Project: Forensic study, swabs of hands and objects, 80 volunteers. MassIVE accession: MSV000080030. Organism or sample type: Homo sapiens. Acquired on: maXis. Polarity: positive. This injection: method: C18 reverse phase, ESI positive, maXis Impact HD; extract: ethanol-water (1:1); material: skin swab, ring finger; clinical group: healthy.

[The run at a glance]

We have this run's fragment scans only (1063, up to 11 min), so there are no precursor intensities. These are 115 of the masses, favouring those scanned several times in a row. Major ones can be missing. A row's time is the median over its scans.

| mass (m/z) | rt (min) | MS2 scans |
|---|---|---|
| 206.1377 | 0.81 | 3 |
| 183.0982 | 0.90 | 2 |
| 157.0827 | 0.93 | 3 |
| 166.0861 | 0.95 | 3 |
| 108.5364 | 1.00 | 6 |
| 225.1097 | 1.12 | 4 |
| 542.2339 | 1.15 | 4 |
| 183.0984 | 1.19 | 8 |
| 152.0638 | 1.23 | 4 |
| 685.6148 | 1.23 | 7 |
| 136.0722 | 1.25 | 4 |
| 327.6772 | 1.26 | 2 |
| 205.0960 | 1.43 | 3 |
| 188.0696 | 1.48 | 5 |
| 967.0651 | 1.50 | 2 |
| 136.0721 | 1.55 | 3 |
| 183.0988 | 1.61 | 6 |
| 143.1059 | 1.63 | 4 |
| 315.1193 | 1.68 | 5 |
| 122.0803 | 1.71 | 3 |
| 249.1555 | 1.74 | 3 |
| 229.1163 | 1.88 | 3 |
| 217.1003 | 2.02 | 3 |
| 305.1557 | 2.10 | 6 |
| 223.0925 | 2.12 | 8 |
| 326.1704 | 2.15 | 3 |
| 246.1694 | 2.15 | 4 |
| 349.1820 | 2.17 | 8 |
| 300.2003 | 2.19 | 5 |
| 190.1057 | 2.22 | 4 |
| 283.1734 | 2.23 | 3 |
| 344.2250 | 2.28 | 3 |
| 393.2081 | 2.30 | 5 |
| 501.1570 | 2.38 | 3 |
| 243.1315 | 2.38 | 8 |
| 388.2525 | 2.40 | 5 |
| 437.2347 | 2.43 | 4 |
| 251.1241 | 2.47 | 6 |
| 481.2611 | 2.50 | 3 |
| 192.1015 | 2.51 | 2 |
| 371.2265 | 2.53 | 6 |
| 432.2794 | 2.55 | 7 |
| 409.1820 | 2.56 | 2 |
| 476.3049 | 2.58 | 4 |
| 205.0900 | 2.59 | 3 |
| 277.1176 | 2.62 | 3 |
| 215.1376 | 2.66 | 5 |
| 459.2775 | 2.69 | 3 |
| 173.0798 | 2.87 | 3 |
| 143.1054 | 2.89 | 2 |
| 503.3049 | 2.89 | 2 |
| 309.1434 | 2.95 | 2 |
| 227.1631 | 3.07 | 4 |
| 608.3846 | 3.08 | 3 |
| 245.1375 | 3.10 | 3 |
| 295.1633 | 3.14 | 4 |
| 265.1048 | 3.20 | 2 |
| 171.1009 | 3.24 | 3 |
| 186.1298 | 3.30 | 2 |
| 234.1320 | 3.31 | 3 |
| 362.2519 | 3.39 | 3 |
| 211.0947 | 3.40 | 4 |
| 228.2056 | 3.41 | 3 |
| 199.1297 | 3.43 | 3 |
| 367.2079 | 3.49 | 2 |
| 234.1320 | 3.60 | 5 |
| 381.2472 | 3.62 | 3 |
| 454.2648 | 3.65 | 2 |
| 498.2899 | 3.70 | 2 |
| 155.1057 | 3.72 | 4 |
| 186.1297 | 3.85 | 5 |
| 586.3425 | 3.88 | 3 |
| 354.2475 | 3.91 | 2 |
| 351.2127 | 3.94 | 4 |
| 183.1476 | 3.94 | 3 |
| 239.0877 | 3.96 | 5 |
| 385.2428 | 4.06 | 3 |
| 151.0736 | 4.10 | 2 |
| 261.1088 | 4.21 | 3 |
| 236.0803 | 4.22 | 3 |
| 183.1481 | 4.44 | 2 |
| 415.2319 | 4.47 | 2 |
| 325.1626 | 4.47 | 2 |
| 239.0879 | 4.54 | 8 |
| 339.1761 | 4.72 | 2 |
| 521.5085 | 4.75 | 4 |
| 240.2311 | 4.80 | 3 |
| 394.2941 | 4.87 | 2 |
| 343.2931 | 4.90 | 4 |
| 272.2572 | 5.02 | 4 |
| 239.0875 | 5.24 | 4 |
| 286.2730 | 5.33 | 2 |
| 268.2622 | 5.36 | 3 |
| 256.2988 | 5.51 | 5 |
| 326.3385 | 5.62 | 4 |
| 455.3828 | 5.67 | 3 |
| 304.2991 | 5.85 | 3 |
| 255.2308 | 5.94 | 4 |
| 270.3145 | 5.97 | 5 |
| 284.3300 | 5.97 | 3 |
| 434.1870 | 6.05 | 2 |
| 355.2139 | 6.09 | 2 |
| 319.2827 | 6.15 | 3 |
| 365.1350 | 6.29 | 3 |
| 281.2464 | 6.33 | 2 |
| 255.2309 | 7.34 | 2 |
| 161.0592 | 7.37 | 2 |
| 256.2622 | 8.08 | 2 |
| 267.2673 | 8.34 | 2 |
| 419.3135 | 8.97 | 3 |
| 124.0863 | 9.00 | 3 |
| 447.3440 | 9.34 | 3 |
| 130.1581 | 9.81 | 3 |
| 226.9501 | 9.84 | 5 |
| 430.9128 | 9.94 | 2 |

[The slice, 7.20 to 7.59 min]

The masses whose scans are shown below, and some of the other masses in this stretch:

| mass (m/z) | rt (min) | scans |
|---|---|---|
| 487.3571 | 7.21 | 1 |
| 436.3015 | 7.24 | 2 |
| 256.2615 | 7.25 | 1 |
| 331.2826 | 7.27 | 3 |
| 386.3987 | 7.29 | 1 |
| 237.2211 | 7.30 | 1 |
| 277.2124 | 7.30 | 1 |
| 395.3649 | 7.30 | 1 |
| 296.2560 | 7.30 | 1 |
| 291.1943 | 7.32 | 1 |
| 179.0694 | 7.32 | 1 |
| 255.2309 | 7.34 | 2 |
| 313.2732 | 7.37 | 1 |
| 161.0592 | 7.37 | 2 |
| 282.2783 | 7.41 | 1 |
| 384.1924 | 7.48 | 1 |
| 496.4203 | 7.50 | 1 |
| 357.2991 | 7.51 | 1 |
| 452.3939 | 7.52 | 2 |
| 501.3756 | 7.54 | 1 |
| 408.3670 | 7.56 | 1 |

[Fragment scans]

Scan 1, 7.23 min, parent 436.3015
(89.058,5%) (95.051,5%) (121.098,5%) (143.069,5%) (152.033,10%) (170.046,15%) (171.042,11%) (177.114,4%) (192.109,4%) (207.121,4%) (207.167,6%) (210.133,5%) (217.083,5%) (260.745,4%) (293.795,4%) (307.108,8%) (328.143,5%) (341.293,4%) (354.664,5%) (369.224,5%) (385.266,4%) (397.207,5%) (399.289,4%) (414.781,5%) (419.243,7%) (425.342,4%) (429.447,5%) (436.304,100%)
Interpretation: Ion formula probably C23H43NNaO5+.

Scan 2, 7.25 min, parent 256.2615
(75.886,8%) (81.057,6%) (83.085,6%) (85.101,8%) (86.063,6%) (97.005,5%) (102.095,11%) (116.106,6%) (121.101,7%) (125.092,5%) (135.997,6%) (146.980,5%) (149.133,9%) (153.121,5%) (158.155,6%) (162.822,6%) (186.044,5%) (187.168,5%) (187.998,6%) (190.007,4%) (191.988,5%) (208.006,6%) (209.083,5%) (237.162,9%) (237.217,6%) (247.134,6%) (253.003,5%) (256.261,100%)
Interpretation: Ion formula probably C16H34NO+. This scan alone may not settle the call.

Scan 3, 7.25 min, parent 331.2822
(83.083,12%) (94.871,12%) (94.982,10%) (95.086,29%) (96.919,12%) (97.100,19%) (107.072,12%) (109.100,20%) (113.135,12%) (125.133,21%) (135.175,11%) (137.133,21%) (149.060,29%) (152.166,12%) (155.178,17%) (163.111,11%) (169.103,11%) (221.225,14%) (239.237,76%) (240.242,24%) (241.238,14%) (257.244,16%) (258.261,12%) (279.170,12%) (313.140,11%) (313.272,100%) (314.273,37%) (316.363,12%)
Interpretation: Composition C19H39O4+; not identified further. (p = 0.99).
Peak formulas, by exact mass:
- 95.086 = C7H11+
- 97.100 = C7H13+
- 109.100 = C8H13+
- 125.133 = C9H17+
- 137.133 = C10H17+
- 155.178 = C11H23+
- 163.111 = C11H15O+
- 221.225 = C16H29+
- 239.237 = C16H31O+
- 313.272 = C19H37O3+

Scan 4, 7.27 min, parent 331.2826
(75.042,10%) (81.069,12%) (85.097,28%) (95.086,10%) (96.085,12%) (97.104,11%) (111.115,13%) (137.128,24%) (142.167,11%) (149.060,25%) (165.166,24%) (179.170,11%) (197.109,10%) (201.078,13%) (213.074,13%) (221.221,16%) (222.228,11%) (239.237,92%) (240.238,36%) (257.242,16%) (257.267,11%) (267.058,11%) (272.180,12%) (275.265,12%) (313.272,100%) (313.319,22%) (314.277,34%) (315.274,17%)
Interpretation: Composition C19H39O4+; not identified further. Much of the strong signal is not assigned to this ion.

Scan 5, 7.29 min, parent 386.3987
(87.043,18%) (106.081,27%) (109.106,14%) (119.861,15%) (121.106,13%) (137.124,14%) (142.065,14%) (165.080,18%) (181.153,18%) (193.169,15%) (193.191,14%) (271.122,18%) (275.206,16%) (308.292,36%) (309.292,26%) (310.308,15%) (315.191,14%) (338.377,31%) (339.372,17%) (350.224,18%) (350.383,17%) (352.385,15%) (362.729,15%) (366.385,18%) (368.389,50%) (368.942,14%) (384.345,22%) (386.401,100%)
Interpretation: Ion formula probably C24H52NO2+. Much of the strong signal is not assigned to this ion.

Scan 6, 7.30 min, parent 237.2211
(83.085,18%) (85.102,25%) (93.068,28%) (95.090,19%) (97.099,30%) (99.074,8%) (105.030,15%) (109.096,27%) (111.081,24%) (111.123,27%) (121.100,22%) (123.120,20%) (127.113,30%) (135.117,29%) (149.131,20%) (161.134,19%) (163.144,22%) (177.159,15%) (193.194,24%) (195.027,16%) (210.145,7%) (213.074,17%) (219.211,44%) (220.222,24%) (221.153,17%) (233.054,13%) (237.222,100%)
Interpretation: Composition C16H29O+; not identified further.

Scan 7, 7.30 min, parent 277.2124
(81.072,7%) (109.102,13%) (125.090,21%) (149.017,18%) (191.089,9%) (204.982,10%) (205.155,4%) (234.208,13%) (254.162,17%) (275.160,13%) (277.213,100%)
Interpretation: Composition C16H30NaO2+; not identified further. Another ion of the same compound would help confirm this.

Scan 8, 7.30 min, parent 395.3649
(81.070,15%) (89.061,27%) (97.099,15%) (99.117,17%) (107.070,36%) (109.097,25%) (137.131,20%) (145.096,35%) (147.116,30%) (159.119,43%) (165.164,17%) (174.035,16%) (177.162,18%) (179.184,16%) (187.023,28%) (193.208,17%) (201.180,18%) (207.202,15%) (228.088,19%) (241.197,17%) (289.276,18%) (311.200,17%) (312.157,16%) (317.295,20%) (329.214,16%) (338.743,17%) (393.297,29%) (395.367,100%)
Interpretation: Ion formula probably C29H47+. This spectrum alone may not be enough to confirm it. Much of the strong signal is not assigned to this ion.

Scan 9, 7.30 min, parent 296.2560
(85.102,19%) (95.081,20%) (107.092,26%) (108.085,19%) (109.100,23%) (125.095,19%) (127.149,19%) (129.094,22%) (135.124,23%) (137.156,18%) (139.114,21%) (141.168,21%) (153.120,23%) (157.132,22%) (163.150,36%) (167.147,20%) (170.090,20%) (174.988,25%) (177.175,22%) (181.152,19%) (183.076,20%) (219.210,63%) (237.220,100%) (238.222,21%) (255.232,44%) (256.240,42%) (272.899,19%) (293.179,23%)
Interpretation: Ion formula probably C18H34NO2+. This scan alone may not settle the call. Much of the strong signal is not assigned to this ion.

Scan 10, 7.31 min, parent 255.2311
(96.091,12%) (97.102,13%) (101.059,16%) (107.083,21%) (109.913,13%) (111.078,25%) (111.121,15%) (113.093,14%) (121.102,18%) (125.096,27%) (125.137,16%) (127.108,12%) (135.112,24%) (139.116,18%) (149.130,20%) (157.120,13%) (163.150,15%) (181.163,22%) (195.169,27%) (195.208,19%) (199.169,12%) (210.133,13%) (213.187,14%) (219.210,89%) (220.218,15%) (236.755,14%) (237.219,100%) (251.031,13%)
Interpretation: Composition C16H31O2+; not identified further. Much of the strong signal is not assigned to this ion.

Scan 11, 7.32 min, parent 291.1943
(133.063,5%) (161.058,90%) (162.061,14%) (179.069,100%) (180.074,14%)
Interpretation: Ion formula probably C18H27O3+. This spectrum alone may not be enough to confirm it. (p = 0.65).
Peak formulas, by exact mass:
- 161.058 = C10H9O2+
- 179.069 = C10H11O3+

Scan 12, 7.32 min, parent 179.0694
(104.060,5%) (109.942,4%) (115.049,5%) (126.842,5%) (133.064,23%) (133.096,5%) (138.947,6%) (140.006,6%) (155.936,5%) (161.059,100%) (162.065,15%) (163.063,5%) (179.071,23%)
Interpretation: Ion formula probably C10H11O3+. Possibly formed in the source. (p = 0.67).
Peak formulas, by exact mass:
- 133.064 = C9H9O+
- 161.059 = C10H9O2+
- 179.071 = C10H11O3+ precursor

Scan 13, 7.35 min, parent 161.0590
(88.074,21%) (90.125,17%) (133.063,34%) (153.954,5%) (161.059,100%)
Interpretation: Ion formula probably C10H9O2+. Another ion of the same compound would help confirm this.

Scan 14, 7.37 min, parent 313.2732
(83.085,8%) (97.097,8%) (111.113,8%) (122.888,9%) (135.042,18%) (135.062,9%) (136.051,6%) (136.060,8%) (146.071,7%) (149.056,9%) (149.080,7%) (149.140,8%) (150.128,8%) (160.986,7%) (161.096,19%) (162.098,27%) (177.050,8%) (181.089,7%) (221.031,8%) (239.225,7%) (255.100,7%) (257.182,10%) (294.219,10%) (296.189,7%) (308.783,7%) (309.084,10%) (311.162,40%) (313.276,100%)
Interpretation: By mass alone: 83.085 C6H11+. No formula scored well. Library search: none.

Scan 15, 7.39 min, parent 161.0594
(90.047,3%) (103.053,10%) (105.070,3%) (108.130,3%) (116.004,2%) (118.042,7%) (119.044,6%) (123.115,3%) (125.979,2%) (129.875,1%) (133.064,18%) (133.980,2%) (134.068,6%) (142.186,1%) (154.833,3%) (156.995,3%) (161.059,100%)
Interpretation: Composition C10H9O2+; not identified further. Another ion of the same compound would help confirm this. (p = 0.96).
Peak formulas, by exact mass:
- 103.053 = C8H7+
- 105.070 = C8H9+
- 118.042 = C8H6O+•
- 133.064 = C9H9O+
- 161.059 = C10H9O2+ precursor

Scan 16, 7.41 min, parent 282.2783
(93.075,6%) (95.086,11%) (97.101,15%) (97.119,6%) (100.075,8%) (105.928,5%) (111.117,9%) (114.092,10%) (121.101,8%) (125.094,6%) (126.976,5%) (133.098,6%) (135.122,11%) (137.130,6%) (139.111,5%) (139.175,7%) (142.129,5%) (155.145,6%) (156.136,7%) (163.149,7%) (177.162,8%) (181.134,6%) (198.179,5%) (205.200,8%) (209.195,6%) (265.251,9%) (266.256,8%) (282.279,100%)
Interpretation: Composition C18H36NO+; not identified further.

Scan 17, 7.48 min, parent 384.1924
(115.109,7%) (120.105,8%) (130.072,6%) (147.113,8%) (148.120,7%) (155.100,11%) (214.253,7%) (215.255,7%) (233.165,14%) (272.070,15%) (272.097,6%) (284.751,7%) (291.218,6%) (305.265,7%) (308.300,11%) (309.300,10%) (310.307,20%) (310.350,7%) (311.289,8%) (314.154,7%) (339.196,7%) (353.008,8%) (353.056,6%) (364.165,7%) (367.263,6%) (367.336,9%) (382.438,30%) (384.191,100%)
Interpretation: Ion formula probably C24H27NNaO2+. Another ion of the same compound would help confirm this.

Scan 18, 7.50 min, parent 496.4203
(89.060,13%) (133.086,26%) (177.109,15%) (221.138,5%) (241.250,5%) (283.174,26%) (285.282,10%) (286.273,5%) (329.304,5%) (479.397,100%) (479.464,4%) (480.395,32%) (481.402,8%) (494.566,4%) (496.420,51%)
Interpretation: Ion formula probably C26H58NO7+. This scan alone may not settle the call.

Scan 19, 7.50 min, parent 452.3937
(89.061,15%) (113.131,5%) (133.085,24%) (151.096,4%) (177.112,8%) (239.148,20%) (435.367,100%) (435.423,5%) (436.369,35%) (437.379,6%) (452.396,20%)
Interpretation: Tentatively CCCCCCCCCCCCCCOCCOCCOCCOCCOCCO or a related isomer (C24H50O6, [M+NH4]+). (p = 0.63). Likely class: Organooxygen compounds.
Peak formulas, by exact mass:
- 113.131 = C8H17+
- 151.096 = C6H15O4+
- 239.148 = C10H23O6+
- 435.367 = C24H51O6+
- 452.396 = C24H54NO6+ precursor

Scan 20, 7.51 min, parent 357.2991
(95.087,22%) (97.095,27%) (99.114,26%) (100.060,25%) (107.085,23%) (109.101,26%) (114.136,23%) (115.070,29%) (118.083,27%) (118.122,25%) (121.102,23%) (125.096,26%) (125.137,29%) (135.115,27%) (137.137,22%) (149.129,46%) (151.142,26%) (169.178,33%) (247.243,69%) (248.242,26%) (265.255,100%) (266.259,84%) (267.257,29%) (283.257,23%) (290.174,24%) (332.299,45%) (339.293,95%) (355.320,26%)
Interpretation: Composition C21H41O4+; not identified further. Much of the strong signal is not assigned to this ion.

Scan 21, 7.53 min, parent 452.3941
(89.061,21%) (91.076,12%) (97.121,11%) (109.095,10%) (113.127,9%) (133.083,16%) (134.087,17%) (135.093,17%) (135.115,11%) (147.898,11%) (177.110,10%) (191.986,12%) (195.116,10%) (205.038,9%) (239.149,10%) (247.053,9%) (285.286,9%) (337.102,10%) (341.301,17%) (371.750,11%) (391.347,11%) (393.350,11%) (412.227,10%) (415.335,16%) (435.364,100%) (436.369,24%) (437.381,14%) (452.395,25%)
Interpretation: Composition C24H54NO6+; not identified further. This scan alone may not settle the call. Much of the strong signal is not assigned to this ion.

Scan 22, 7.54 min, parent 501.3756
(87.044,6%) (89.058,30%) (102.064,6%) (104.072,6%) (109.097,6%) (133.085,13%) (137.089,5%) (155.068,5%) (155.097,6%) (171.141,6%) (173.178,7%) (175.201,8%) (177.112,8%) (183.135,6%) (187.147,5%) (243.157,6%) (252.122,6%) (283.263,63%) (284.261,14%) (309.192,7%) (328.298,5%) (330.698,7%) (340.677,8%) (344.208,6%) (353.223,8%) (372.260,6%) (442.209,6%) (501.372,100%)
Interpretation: Ion formula probably C26H54NaO7+. Another ion of the same compound would help confirm this. (p = 0.75).
Peak formulas, by exact mass:
- 87.044 = C4H7O2+
- 155.068 = C6H12NaO3+
- 183.135 = C9H20NaO2+
- 187.147 = C14H19+
- 283.263 = C18H35O2+
- 309.192 = C14H29O7+
- 501.372 = C26H54NaO7+ precursor

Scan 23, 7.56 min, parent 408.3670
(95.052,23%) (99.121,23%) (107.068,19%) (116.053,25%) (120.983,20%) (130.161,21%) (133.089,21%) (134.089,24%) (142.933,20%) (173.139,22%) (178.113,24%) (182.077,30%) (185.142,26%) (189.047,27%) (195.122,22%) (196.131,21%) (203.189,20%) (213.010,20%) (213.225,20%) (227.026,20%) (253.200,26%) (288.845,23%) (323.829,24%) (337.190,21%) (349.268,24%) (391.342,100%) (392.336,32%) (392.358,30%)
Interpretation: Ion formula probably C22H50NO5+. This scan alone may not settle the call. Much of the strong signal is not assigned to this ion.

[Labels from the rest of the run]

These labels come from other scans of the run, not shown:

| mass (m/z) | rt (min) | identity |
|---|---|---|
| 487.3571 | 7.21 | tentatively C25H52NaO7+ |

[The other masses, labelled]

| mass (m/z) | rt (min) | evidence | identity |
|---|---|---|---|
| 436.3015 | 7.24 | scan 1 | tentatively C23H43NNaO5+ |
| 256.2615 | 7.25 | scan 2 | tentatively C16H34NO+ |
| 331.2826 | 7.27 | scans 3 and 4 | C19H39O4+ |
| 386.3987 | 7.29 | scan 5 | tentatively C24H52NO2+ (the spectrum may be mixed) |
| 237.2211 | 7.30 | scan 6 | probably C16H29O+ |
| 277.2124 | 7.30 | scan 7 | probably C16H30NaO2+ |
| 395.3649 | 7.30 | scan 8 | tentatively C29H47+ (the spectrum may be mixed) |
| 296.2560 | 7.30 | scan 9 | tentatively C18H34NO2+ (the spectrum may be mixed) |
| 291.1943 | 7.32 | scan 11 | tentatively C18H27O3+ |
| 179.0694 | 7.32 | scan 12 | tentatively C10H11O3+ |
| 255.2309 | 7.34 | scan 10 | probably C16H31O2+ (the spectrum may be mixed) |
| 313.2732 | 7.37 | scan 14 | unknown |
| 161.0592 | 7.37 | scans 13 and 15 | tentatively C10H9O2+ |
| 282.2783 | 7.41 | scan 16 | probably C18H36NO+ |
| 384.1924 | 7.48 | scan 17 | tentatively C24H27NNaO2+ |
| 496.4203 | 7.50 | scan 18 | tentatively C26H58NO7+ |
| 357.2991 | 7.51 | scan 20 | probably C21H41O4+ (the spectrum may be mixed) |
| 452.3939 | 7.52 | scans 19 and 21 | tentatively CCCCCCCCCCCCCCOCCOCCOCCOCCOCCO or an isomer, C24H50O6 [M+NH4]+, usually a lab contaminant |
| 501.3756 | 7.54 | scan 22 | tentatively C26H54NaO7+ |
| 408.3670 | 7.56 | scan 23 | tentatively C22H50NO5+ (the spectrum may be mixed) |